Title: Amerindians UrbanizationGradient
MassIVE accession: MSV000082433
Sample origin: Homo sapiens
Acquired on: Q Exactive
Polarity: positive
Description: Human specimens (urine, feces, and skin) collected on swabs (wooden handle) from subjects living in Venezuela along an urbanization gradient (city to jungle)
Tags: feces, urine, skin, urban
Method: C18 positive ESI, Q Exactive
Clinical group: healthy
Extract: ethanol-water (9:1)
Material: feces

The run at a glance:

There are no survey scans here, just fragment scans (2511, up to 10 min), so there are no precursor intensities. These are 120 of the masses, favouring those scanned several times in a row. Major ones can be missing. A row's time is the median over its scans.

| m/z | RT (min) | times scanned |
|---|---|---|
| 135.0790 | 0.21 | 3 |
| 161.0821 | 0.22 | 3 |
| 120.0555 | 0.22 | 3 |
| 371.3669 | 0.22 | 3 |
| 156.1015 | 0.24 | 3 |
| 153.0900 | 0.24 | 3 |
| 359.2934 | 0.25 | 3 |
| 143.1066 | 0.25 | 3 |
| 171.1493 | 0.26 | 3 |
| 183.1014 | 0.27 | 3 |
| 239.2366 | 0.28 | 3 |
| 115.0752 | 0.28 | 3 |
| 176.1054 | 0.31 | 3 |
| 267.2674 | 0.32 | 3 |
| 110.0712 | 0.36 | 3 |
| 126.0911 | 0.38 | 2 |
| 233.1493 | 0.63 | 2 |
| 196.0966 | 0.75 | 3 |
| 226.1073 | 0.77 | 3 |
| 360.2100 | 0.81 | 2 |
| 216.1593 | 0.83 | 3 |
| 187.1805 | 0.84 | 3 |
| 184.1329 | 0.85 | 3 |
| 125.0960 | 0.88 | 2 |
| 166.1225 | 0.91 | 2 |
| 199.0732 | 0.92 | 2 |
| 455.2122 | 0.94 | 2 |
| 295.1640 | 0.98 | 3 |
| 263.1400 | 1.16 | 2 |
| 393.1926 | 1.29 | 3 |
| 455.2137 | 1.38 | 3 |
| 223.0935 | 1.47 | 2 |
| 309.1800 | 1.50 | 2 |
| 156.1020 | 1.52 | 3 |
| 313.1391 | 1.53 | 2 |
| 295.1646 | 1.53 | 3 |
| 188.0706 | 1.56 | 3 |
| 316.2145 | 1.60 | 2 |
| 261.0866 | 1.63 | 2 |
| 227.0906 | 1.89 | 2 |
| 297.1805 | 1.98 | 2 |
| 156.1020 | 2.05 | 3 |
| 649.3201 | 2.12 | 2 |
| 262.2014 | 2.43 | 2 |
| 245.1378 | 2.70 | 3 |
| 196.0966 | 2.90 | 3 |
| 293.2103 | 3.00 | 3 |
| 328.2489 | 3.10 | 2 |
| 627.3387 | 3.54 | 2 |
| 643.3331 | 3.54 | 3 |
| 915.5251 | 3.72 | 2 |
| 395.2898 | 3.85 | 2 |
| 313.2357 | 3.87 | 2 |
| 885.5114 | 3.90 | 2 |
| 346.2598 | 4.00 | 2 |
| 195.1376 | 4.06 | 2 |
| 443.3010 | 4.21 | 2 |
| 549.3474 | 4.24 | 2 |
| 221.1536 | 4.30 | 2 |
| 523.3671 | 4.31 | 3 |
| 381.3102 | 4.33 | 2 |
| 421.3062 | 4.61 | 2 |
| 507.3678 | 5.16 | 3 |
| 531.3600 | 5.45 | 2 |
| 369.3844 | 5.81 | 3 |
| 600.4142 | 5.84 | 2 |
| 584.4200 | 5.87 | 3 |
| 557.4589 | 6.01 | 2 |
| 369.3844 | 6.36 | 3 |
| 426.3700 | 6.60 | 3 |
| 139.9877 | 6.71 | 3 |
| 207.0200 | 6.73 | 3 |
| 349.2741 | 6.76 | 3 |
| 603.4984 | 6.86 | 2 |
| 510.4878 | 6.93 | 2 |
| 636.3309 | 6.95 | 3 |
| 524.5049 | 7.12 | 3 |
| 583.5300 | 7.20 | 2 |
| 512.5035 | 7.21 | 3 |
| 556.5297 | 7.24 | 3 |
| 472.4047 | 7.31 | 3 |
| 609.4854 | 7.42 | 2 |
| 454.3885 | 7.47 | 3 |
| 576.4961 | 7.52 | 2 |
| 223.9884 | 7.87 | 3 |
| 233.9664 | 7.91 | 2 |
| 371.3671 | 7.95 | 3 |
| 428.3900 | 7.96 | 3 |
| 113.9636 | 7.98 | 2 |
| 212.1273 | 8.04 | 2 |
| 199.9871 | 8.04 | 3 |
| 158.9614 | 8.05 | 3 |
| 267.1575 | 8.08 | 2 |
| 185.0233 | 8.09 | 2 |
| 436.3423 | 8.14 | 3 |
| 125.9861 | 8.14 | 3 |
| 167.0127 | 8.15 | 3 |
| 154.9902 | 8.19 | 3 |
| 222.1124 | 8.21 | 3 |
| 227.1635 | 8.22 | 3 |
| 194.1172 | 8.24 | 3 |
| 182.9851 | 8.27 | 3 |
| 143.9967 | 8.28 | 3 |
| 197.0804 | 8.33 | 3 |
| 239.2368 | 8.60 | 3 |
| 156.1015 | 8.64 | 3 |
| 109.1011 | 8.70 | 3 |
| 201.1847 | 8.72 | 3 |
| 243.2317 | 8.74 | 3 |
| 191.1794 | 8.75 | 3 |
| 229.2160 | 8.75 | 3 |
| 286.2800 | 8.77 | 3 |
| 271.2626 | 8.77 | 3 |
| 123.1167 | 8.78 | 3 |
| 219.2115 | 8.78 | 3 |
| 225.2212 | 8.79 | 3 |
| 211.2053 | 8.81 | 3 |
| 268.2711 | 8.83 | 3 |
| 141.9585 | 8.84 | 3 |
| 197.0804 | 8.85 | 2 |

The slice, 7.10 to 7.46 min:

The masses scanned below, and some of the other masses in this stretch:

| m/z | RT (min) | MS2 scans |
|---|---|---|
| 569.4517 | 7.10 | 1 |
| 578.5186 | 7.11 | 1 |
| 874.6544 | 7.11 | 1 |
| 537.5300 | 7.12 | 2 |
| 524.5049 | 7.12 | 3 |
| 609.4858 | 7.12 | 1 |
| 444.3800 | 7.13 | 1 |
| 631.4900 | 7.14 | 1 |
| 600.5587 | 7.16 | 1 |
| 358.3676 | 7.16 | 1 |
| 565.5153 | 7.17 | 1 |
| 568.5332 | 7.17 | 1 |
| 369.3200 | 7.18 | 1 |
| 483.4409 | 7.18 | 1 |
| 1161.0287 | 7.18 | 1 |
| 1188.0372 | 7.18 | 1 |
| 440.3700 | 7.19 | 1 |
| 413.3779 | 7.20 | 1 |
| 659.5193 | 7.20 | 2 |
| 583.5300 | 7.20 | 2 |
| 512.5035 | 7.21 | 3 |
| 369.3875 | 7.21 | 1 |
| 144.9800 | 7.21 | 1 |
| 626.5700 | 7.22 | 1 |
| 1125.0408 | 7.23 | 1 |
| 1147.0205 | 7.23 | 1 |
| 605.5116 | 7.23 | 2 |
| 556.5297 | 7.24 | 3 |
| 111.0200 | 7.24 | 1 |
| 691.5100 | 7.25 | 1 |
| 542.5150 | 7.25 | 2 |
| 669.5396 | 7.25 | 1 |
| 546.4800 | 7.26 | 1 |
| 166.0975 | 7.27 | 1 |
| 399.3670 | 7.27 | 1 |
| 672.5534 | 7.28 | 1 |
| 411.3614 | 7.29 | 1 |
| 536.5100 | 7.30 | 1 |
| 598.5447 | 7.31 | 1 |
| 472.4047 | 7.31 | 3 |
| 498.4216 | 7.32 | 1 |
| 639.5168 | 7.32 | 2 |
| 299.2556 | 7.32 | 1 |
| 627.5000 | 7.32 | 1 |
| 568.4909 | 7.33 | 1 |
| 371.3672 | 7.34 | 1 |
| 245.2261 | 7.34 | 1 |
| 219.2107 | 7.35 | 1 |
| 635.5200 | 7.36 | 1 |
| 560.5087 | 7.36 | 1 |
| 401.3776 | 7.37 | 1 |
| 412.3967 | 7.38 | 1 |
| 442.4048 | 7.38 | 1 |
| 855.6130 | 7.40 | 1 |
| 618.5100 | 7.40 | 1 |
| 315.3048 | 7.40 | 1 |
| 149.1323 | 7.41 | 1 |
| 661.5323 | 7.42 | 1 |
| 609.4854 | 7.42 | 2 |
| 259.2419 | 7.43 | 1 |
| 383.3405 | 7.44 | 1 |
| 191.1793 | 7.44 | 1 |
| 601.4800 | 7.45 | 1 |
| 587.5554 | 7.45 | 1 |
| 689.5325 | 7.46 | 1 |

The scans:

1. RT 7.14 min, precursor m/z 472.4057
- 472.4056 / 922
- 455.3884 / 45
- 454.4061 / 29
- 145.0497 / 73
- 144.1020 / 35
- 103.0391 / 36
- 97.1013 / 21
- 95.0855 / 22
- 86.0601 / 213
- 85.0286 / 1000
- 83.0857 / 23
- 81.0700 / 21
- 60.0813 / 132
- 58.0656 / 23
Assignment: Small ions: 86.0601 C4H8NO+, 85.0286 C4H5O2+, 60.0813 C3H10N+.

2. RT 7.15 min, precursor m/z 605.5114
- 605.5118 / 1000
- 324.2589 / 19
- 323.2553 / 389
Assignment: C36H70NaO5+; most likely C36H70O5 as [M+Na]+. No structure assigned. This ion alone may not settle the call.
Peaks: 605.5118 = C36H70NaO5+ precursor | 323.2553 = C18H36NaO3+

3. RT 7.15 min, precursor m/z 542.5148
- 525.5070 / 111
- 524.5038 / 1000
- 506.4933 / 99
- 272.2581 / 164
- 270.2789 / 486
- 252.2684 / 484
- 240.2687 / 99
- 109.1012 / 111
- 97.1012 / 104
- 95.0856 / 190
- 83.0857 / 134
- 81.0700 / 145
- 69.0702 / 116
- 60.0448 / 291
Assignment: C33H68NO4+; most likely C33H67NO4 as [M+H]+. No structure assigned. Class: Sphingolipids.
Peaks: 524.5038 = C33H66NO3+ | 506.4933 = C33H64NO2+ | 272.2581 = C16H34NO2+ | 270.2789 = C17H36NO+ | 252.2684 = C17H34N+ | 240.2687 = C16H34N+ | 109.1012 = C8H13+ | 97.1012 = C7H13+ | 95.0856 = C7H11+ | 83.0857 = C6H11+ | 81.0700 = C6H9+ | 69.0702 = C5H9+ | 60.0448 = C2H6NO+

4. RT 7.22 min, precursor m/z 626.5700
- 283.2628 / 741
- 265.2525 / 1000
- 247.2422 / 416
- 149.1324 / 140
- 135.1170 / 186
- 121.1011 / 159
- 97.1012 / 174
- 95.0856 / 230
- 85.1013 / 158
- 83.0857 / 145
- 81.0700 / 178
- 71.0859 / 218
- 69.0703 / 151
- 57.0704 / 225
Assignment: Ion formula probably C38H76NO5+.
Peaks: 283.2628 = C18H35O2+ | 265.2525 = C18H33O+ | 247.2422 = C18H31+ | 149.1324 = C11H17+ | 97.1012 = C7H13+ | 95.0856 = C7H11+ | 85.1013 = C6H13+ | 83.0857 = C6H11+ | 81.0700 = C6H9+ | 71.0859 = C5H11+ | 69.0703 = C5H9+ | 57.0704 = C4H9+

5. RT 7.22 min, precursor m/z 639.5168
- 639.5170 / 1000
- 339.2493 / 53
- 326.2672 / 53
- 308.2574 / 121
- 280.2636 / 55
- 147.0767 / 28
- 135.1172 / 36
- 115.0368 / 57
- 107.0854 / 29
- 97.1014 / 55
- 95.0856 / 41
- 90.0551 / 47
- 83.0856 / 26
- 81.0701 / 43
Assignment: Small ions: 107.0854 C8H11+, 97.1014 C7H13+, 95.0856 C7H11+, 90.0551 C3H8NO2+, 83.0856 C6H11+, 81.0701 C6H9+.

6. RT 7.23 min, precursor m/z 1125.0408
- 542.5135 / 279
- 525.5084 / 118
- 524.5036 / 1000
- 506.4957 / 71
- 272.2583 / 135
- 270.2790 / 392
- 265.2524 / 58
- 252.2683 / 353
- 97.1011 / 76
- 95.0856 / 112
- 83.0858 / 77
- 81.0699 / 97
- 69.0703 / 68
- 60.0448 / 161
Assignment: Composition C68H138N3O8+; not identified further. This ion alone may not settle the call. Some main peaks are unassigned, so the spectrum may be mixed.

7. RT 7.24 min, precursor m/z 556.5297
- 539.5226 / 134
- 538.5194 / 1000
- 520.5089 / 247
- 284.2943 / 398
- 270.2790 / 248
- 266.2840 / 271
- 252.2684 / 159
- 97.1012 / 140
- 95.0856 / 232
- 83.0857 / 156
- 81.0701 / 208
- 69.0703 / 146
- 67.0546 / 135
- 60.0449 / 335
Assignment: C34H70NO4+; most likely C34H69NO4 as [M+H]+. No structure assigned. Class: Sphingolipids.
Peaks: 538.5194 = C34H68NO3+ | 520.5089 = C34H66NO2+ | 284.2943 = C18H38NO+ | 270.2790 = C17H36NO+ | 266.2840 = C18H36N+ | 252.2684 = C17H34N+ | 97.1012 = C7H13+ | 95.0856 = C7H11+ | 83.0857 = C6H11+ | 81.0701 = C6H9+ | 69.0703 = C5H9+ | 67.0546 = C5H7+ | 60.0449 = C2H6NO+

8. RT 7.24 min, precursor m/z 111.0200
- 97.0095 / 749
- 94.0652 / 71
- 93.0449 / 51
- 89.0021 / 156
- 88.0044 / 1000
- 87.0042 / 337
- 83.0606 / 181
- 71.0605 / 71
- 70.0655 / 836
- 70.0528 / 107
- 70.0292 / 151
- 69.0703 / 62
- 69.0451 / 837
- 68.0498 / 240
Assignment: No confident match or formula.

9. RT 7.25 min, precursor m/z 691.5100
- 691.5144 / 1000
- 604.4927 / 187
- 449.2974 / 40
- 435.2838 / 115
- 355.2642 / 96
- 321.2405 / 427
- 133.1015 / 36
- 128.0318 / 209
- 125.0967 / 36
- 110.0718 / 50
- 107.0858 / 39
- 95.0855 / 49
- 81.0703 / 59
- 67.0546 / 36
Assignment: Small ions: 133.1015 C10H13+, 125.0967 C8H13O+, 107.0858 C8H11+, 95.0855 C7H11+, 81.0703 C6H9+, 67.0546 C5H7+.

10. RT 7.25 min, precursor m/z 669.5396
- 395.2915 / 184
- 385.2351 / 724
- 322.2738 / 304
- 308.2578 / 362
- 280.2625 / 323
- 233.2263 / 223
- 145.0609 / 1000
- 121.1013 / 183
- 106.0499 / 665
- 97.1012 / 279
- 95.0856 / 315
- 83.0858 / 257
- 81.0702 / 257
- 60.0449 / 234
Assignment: C38H73N2O7+; most likely C38H72N2O7 as [M+H]+. No structure assigned. Class: Carboxylic acids and derivatives.
Peaks: 395.2915 = C22H39N2O4+ | 385.2351 = C19H33N2O6+ | 322.2738 = C20H36NO2+ | 308.2578 = C19H34NO2+ | 280.2625 = C18H34NO+ | 233.2263 = C17H29+ | 145.0609 = C5H9N2O3+ | 106.0499 = C3H8NO3+ | 97.1012 = C7H13+ | 95.0856 = C7H11+ | 83.0858 = C6H11+ | 81.0702 = C6H9+ | 60.0449 = C2H6NO+
Possible structures for C38H72N2O7 [M+H]+ (probability): CC(C)CCCCCCCCCCCCC(=O)OC(CCCCCCCCCCCC(C)C)CC(=O)NCC(=O)NC(CO)C(=O)O (in silico) 0.07 | CCCCCCCCCCCCCCC(=O)OC(CCCCCCCCC)CCCCCCCC(=O)NCC(=O)NC(CO)C(=O)O 0.03 | CC(C)CCCCCCCCCCCCC(CC(=O)NCC(=O)NC(CO)C(=O)O)OC(=O)CCCCCCCCCCCC(C)C (in silico) 0.03 | none of these 0.87

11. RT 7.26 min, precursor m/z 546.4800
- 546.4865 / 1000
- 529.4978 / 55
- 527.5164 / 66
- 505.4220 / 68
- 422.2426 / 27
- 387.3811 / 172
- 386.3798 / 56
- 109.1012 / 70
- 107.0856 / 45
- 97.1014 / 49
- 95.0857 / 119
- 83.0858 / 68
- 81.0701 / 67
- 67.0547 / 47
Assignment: Small ions: 109.1012 C8H13+, 107.0856 C8H11+, 97.1014 C7H13+, 95.0857 C7H11+, 83.0858 C6H11+, 81.0701 C6H9+, 67.0547 C5H7+.

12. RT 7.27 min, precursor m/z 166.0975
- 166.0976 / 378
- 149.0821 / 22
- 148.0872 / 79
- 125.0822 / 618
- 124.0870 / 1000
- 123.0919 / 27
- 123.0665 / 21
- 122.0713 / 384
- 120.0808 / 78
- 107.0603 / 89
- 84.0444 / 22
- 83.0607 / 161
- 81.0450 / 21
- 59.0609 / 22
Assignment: C8H12N3O+; most likely C8H11N3O as [M+H]+. No structure assigned.
Peaks: 166.0976 = C8H12N3O+ precursor | 148.0872 = C8H10N3+ | 124.0870 = C6H10N3+ | 122.0713 = C6H8N3+ | 107.0603 = C6H7N2+ | 83.0607 = C4H7N2+
Possible structures for C8H11N3O [M+H]+ (probability): N-[(2-methylpyrimidin-4-yl)methyl]acetamide, CC(=O)NCc1ccnc(C)n1 0.05 | CC(=O)Cc1cnc(C)nc1N (in silico) 0.05 | Cc1ncc(CCC=O)c(N)n1 (in silico) 0.03 | none of these 0.87

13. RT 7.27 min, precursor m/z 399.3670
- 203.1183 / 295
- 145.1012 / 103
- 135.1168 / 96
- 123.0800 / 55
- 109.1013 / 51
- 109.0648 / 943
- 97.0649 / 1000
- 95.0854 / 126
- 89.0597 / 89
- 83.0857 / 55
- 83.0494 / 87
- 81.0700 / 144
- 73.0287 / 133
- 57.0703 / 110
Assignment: Tentative formulas, best first: C22H47N4O2+, score 0.38. Small ions: 145.1012 C11H13+, 109.1013 C8H13+, 95.0854 C7H11+, 89.0597 C4H9O2+, 83.0857 C6H11+, 81.0700 C6H9+, 73.0287 C3H5O2+, 57.0703 C4H9+.

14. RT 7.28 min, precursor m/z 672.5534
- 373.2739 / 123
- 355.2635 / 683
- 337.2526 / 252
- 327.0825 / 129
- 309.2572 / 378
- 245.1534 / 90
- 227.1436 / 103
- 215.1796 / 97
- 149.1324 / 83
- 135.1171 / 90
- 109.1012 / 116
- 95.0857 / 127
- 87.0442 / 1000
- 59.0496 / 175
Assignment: Tentative formulas, best first: C42H74NO5+, score 0.52. The first would be C42H70O5 as [M+NH4]+. If C42H74NO5+: assigned ions: 373.2739 C24H37O3+, 355.2635 C24H35O2+, 337.2526 C24H33O+, 309.2572 C23H33+, 245.1534 C16H21O2+, 227.1436 C16H19O+, 215.1796 C16H23+, 149.1324 C11H17+, 109.1012 C8H13+, 95.0857 C7H11+, 87.0442 C4H7O2+, 59.0496 C3H7O+.

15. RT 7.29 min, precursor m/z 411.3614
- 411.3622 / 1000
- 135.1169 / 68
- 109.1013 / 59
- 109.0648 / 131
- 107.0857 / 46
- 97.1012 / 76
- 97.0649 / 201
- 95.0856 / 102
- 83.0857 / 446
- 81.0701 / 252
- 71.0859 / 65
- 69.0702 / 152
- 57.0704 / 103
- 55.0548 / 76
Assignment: Tentatively Stigmasta-4,22-dien-3-one, CCC(C=CC(C)C1CCC2C3CCC4=CC(=O)CCC4(C)C3CCC12C)C(C)C (C29H46O, [M+H]+). Class: Steroids and steroid derivatives.
Peaks: 411.3622 = C29H47O+ precursor | 109.1013 = C8H13+ | 109.0648 = C7H9O+ | 107.0857 = C8H11+ | 97.1012 = C7H13+ | 97.0649 = C6H9O+ | 95.0856 = C7H11+ | 83.0857 = C6H11+ | 81.0701 = C6H9+ | 71.0859 = C5H11+ | 69.0702 = C5H9+ | 57.0704 = C4H9+ | 55.0548 = C4H7+
Possible structures for C29H46O [M+H]+ (probability): Stigmasta-4,22-dien-3-one, CCC(C=CC(C)C1CCC2C3CCC4=CC(=O)CCC4(C)C3CCC12C)C(C)C 0.55 | none of these 0.45

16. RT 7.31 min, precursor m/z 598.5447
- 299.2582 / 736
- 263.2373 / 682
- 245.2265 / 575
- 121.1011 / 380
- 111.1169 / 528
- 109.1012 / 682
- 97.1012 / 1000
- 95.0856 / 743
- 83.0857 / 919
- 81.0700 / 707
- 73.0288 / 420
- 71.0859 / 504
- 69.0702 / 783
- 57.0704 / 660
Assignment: Composition C36H72NO5+; not identified further. Class: Fatty Acyls.
Peaks: 299.2582 = C18H35O3+ | 263.2373 = C18H31O+ | 245.2265 = C18H29+ | 111.1169 = C8H15+ | 109.1012 = C8H13+ | 97.1012 = C7H13+ | 95.0856 = C7H11+ | 83.0857 = C6H11+ | 81.0700 = C6H9+ | 73.0288 = C3H5O2+ | 71.0859 = C5H11+ | 69.0702 = C5H9+ | 57.0704 = C4H9+

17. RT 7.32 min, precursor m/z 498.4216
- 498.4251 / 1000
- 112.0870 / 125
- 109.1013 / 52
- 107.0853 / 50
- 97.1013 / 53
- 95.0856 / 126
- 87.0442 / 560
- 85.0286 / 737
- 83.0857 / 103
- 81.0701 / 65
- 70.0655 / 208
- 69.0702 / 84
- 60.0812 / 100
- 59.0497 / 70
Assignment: Small ions: 109.1013 C8H13+, 107.0853 C8H11+, 97.1013 C7H13+, 95.0856 C7H11+, 87.0442 C4H7O2+, 85.0286 C4H5O2+, 83.0857 C6H11+, 81.0701 C6H9+, 70.0655 C4H8N+, 69.0702 C5H9+, 60.0812 C3H10N+, 59.0497 C3H7O+.

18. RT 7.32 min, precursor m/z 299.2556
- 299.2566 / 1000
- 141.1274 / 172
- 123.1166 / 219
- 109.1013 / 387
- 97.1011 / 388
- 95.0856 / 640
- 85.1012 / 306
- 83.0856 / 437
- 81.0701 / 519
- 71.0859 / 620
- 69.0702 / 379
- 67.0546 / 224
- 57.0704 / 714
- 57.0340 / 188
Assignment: Formula only (level 4): ion C18H35O3+; adduct uncertain.
Peaks: 299.2566 = C18H35O3+ precursor | 141.1274 = C9H17O+ | 123.1166 = C9H15+ | 109.1013 = C8H13+ | 97.1011 = C7H13+ | 95.0856 = C7H11+ | 85.1012 = C6H13+ | 83.0856 = C6H11+ | 81.0701 = C6H9+ | 71.0859 = C5H11+ | 69.0702 = C5H9+ | 67.0546 = C5H7+ | 57.0704 = C4H9+ | 57.0340 = C3H5O+

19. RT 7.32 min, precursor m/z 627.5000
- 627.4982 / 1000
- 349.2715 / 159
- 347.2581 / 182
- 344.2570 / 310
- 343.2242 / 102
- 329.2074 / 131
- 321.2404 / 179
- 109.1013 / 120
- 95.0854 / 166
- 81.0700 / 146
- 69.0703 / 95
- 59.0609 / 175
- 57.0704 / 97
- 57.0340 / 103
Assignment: Ion formula probably C38H68NaO5+. This scan alone may not settle the call.
Peaks: 627.4982 = C38H68NaO5+ precursor | 329.2074 = C19H30NaO3+ | 109.1013 = C8H13+ | 95.0854 = C7H11+ | 81.0700 = C6H9+ | 69.0703 = C5H9+ | 57.0704 = C4H9+ | 57.0340 = C3H5O+

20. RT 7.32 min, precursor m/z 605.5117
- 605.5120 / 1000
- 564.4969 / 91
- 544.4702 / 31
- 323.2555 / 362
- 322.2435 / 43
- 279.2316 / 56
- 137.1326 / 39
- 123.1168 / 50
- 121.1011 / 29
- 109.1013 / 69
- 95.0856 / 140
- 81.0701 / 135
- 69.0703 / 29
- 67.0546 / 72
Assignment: Ion formula probably C38H69O5+. This ion alone may not settle the call.
Peaks: 605.5120 = C38H69O5+ precursor | 279.2316 = C18H31O2+ | 137.1326 = C10H17+ | 123.1168 = C9H15+ | 109.1013 = C8H13+ | 95.0856 = C7H11+ | 81.0701 = C6H9+ | 69.0703 = C5H9+ | 67.0546 = C5H7+

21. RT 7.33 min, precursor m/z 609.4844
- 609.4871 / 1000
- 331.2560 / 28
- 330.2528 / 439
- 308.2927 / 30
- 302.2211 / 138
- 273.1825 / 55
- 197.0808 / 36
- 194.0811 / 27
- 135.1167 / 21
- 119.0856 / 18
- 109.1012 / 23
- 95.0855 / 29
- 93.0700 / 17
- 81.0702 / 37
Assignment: A weak lead: FA 36:5;O2 ethyl ester, C38H66O4, [M+Na]+. This ion alone may not settle the call.
Peaks: 609.4871 = C38H66NaO4+ precursor | 273.1825 = C16H26NaO2+ | 197.0808 = C10H13O4+ | 119.0856 = C9H11+ | 109.1012 = C8H13+ | 95.0855 = C7H11+ | 81.0702 = C6H9+

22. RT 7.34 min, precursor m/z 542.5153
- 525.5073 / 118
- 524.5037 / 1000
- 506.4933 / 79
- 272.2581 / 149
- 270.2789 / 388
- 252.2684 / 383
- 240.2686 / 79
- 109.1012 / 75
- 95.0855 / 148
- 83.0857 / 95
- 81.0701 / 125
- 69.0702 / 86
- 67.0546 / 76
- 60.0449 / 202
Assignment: C33H68NO4+; most likely C33H67NO4 as [M+H]+. No structure assigned. Class: Sphingolipids.
Peaks: 524.5037 = C33H66NO3+ | 506.4933 = C33H64NO2+ | 272.2581 = C16H34NO2+ | 270.2789 = C17H36NO+ | 252.2684 = C17H34N+ | 240.2686 = C16H34N+ | 109.1012 = C8H13+ | 95.0855 = C7H11+ | 83.0857 = C6H11+ | 81.0701 = C6H9+ | 69.0702 = C5H9+ | 67.0546 = C5H7+ | 60.0449 = C2H6NO+

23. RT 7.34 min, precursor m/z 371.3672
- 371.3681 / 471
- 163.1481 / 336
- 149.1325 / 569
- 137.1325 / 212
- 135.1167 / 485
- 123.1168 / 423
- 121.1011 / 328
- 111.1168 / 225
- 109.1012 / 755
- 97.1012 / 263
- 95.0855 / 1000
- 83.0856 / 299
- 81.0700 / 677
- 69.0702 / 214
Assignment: Composition C27H47+; not identified further. Class: Steroids and steroid derivatives.
Peaks: 371.3681 = C27H47+ precursor | 163.1481 = C12H19+ | 149.1325 = C11H17+ | 137.1325 = C10H17+ | 123.1168 = C9H15+ | 111.1168 = C8H15+ | 109.1012 = C8H13+ | 97.1012 = C7H13+ | 95.0855 = C7H11+ | 83.0856 = C6H11+ | 81.0700 = C6H9+ | 69.0702 = C5H9+

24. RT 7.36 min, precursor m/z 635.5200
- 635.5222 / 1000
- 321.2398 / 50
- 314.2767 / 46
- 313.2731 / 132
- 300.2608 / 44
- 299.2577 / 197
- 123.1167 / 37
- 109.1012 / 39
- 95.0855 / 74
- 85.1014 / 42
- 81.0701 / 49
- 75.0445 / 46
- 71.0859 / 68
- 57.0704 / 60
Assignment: Small ions: 123.1167 C9H15+, 109.1012 C8H13+, 95.0855 C7H11+, 85.1014 C6H13+, 81.0701 C6H9+, 75.0445 C3H7O2+, 71.0859 C5H11+, 57.0704 C4H9+.

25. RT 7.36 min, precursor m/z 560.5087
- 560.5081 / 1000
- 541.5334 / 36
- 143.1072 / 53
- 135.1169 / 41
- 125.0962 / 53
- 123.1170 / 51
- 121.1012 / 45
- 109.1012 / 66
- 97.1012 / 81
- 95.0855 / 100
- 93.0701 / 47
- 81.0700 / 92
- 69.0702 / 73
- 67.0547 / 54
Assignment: Small ions: 123.1170 C9H15+, 109.1012 C8H13+, 97.1012 C7H13+, 95.0855 C7H11+, 93.0701 C7H9+, 81.0700 C6H9+, 69.0702 C5H9+, 67.0547 C5H7+.

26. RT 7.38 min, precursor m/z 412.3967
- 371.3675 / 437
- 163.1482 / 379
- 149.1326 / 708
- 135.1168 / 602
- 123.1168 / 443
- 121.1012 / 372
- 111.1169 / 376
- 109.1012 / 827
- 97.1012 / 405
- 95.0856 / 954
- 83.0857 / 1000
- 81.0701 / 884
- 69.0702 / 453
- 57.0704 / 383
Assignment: Ion formula probably C29H50N+. Class: Steroids and steroid derivatives.
Peaks: 371.3675 = C27H47+ | 163.1482 = C12H19+ | 149.1326 = C11H17+ | 123.1168 = C9H15+ | 111.1169 = C8H15+ | 109.1012 = C8H13+ | 97.1012 = C7H13+ | 95.0856 = C7H11+ | 83.0857 = C6H11+ | 81.0701 = C6H9+ | 69.0702 = C5H9+ | 57.0704 = C4H9+

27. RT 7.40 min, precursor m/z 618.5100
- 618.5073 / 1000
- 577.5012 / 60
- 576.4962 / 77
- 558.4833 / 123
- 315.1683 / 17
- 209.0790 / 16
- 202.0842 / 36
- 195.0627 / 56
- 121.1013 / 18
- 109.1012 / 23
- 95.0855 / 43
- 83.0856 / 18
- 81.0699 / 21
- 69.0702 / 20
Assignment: Ion formula probably C38H68NO5+. This scan alone may not settle the call.
Peaks: 618.5073 = C38H68NO5+ precursor | 576.4962 = C36H66NO4+ | 109.1012 = C8H13+ | 95.0855 = C7H11+ | 83.0856 = C6H11+ | 81.0699 = C6H9+ | 69.0702 = C5H9+

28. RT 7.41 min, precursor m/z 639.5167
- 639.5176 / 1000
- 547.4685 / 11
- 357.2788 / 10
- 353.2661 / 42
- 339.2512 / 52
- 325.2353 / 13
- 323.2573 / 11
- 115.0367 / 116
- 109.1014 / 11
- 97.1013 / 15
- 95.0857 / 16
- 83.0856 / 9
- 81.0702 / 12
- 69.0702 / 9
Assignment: Small ions: 109.1014 C8H13+, 97.1013 C7H13+, 95.0857 C7H11+, 83.0856 C6H11+, 81.0702 C6H9+, 69.0702 C5H9+.

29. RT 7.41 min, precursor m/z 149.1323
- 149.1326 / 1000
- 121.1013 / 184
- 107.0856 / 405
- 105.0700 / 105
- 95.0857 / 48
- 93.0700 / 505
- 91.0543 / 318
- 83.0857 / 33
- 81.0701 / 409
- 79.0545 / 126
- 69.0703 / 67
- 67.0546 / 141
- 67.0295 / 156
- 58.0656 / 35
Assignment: Composition C11H17+; not identified further.
Peaks: 149.1326 = C11H17+ precursor | 107.0856 = C8H11+ | 105.0700 = C8H9+ | 95.0857 = C7H11+ | 93.0700 = C7H9+ | 91.0543 = C7H7+ | 83.0857 = C6H11+ | 81.0701 = C6H9+ | 79.0545 = C6H7+ | 69.0703 = C5H9+ | 67.0546 = C5H7+

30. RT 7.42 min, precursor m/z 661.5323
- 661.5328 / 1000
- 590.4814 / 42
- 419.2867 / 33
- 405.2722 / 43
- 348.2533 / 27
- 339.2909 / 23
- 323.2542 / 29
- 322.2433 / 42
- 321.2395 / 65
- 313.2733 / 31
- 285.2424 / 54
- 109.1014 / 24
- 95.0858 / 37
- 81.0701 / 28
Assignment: Ion formula probably C39H74NaO6+. This scan alone may not settle the call.
Peaks: 661.5328 = C39H74NaO6+ precursor | 339.2909 = C21H39O3+ | 323.2542 = C18H36NaO3+ | 321.2395 = C18H34NaO3+ | 313.2733 = C19H37O3+ | 285.2424 = C17H33O3+ | 109.1014 = C8H13+ | 95.0858 = C7H11+ | 81.0701 = C6H9+

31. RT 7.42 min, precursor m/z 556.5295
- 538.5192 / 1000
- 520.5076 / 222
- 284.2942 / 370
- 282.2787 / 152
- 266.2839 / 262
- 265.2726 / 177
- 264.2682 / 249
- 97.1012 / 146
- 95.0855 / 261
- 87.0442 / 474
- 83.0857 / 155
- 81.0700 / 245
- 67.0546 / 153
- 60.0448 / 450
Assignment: C34H70NO4+; most likely C34H69NO4 as [M+H]+. No structure assigned.
Peaks: 538.5192 = C34H68NO3+ | 520.5076 = C34H66NO2+ | 284.2942 = C18H38NO+ | 282.2787 = C18H36NO+ | 266.2839 = C18H36N+ | 264.2682 = C18H34N+ | 97.1012 = C7H13+ | 95.0855 = C7H11+ | 87.0442 = C4H7O2+ | 83.0857 = C6H11+ | 81.0700 = C6H9+ | 67.0546 = C5H7+ | 60.0448 = C2H6NO+

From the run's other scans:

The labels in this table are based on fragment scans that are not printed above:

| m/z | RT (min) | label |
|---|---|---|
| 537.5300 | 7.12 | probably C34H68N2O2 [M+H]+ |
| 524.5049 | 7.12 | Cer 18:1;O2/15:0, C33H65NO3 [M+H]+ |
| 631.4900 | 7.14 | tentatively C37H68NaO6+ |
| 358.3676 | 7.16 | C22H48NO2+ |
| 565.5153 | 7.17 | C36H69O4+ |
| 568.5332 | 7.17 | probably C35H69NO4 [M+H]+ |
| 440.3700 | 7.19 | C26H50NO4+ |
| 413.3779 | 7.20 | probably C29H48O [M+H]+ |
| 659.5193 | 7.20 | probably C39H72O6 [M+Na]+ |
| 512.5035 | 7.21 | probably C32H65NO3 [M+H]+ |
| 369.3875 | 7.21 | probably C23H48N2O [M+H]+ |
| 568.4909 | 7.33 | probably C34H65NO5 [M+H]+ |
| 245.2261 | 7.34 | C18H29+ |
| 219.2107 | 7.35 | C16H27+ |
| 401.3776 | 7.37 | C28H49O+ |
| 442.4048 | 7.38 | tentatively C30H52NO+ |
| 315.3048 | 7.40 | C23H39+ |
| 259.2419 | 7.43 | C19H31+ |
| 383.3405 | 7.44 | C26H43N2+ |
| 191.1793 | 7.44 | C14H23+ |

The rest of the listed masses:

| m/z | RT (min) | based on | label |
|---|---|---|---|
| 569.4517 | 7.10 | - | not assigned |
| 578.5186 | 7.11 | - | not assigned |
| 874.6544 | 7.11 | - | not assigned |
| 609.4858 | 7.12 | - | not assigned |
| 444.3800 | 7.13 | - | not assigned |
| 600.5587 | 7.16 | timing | probably [M+NH4]+ of the molecule that gives 605.5116 (C36H70O5) |
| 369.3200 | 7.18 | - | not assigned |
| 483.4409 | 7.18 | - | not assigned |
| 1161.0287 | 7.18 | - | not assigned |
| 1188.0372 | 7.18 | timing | probably [2M+Na]+ of the molecule that gives 605.5116 (C36H70O5) |
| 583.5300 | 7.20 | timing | probably [M+H]+ of the molecule that gives 605.5116 (C36H70O5) |
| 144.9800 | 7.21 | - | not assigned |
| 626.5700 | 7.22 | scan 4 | tentatively C38H76NO5+ |
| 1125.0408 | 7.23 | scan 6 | probably C68H138N3O8+ (the spectrum may be mixed) |
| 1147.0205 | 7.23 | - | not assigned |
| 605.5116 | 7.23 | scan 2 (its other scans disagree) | probably C36H70O5 [M+Na]+ |
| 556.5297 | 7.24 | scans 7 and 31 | probably C34H69NO4 [M+H]+ |
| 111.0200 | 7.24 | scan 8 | not assigned |
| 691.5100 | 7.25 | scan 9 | not assigned |
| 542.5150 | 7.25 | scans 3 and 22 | probably C33H67NO4 [M+H]+ |
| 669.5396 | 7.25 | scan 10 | probably C38H72N2O7 [M+H]+ |
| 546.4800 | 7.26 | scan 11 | not assigned |
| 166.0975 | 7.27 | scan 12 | probably C8H11N3O [M+H]+ |
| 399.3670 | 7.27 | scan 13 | not assigned |
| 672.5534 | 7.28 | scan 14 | not assigned |
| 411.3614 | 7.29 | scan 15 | tentatively Stigmasta-4,22-dien-3-one, C29H46O [M+H]+ |
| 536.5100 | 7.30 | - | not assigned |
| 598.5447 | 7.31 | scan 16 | C36H72NO5+ |
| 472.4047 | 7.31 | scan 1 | not assigned |
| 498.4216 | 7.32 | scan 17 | not assigned |
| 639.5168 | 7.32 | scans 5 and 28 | not assigned |
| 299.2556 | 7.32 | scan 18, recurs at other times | C18H35O3+ (perhaps background, or a peak's tail) |
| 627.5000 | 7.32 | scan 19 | tentatively C38H68NaO5+ |
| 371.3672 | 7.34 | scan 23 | C27H47+ |
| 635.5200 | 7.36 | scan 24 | not assigned |
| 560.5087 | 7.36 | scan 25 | not assigned |
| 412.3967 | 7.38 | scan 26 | tentatively C29H50N+ |
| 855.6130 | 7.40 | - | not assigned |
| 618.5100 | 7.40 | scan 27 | tentatively C38H68NO5+ |
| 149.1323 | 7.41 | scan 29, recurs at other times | C11H17+ (perhaps background, or a peak's tail) |
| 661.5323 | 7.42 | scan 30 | tentatively C39H74NaO6+ |
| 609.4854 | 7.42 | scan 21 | tentatively FA 36:5;O2 ethyl ester, C38H66O4 [M+Na]+ |
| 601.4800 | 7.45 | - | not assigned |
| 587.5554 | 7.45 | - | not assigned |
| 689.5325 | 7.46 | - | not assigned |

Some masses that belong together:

- At 7.23 min, 4 masses probably come from one molecule, C36H70O5: 605.5116 [M+Na]+, 583.5300 [M+H]+, 600.5587 [M+NH4]+ and 1188.0372 [2M+Na]+.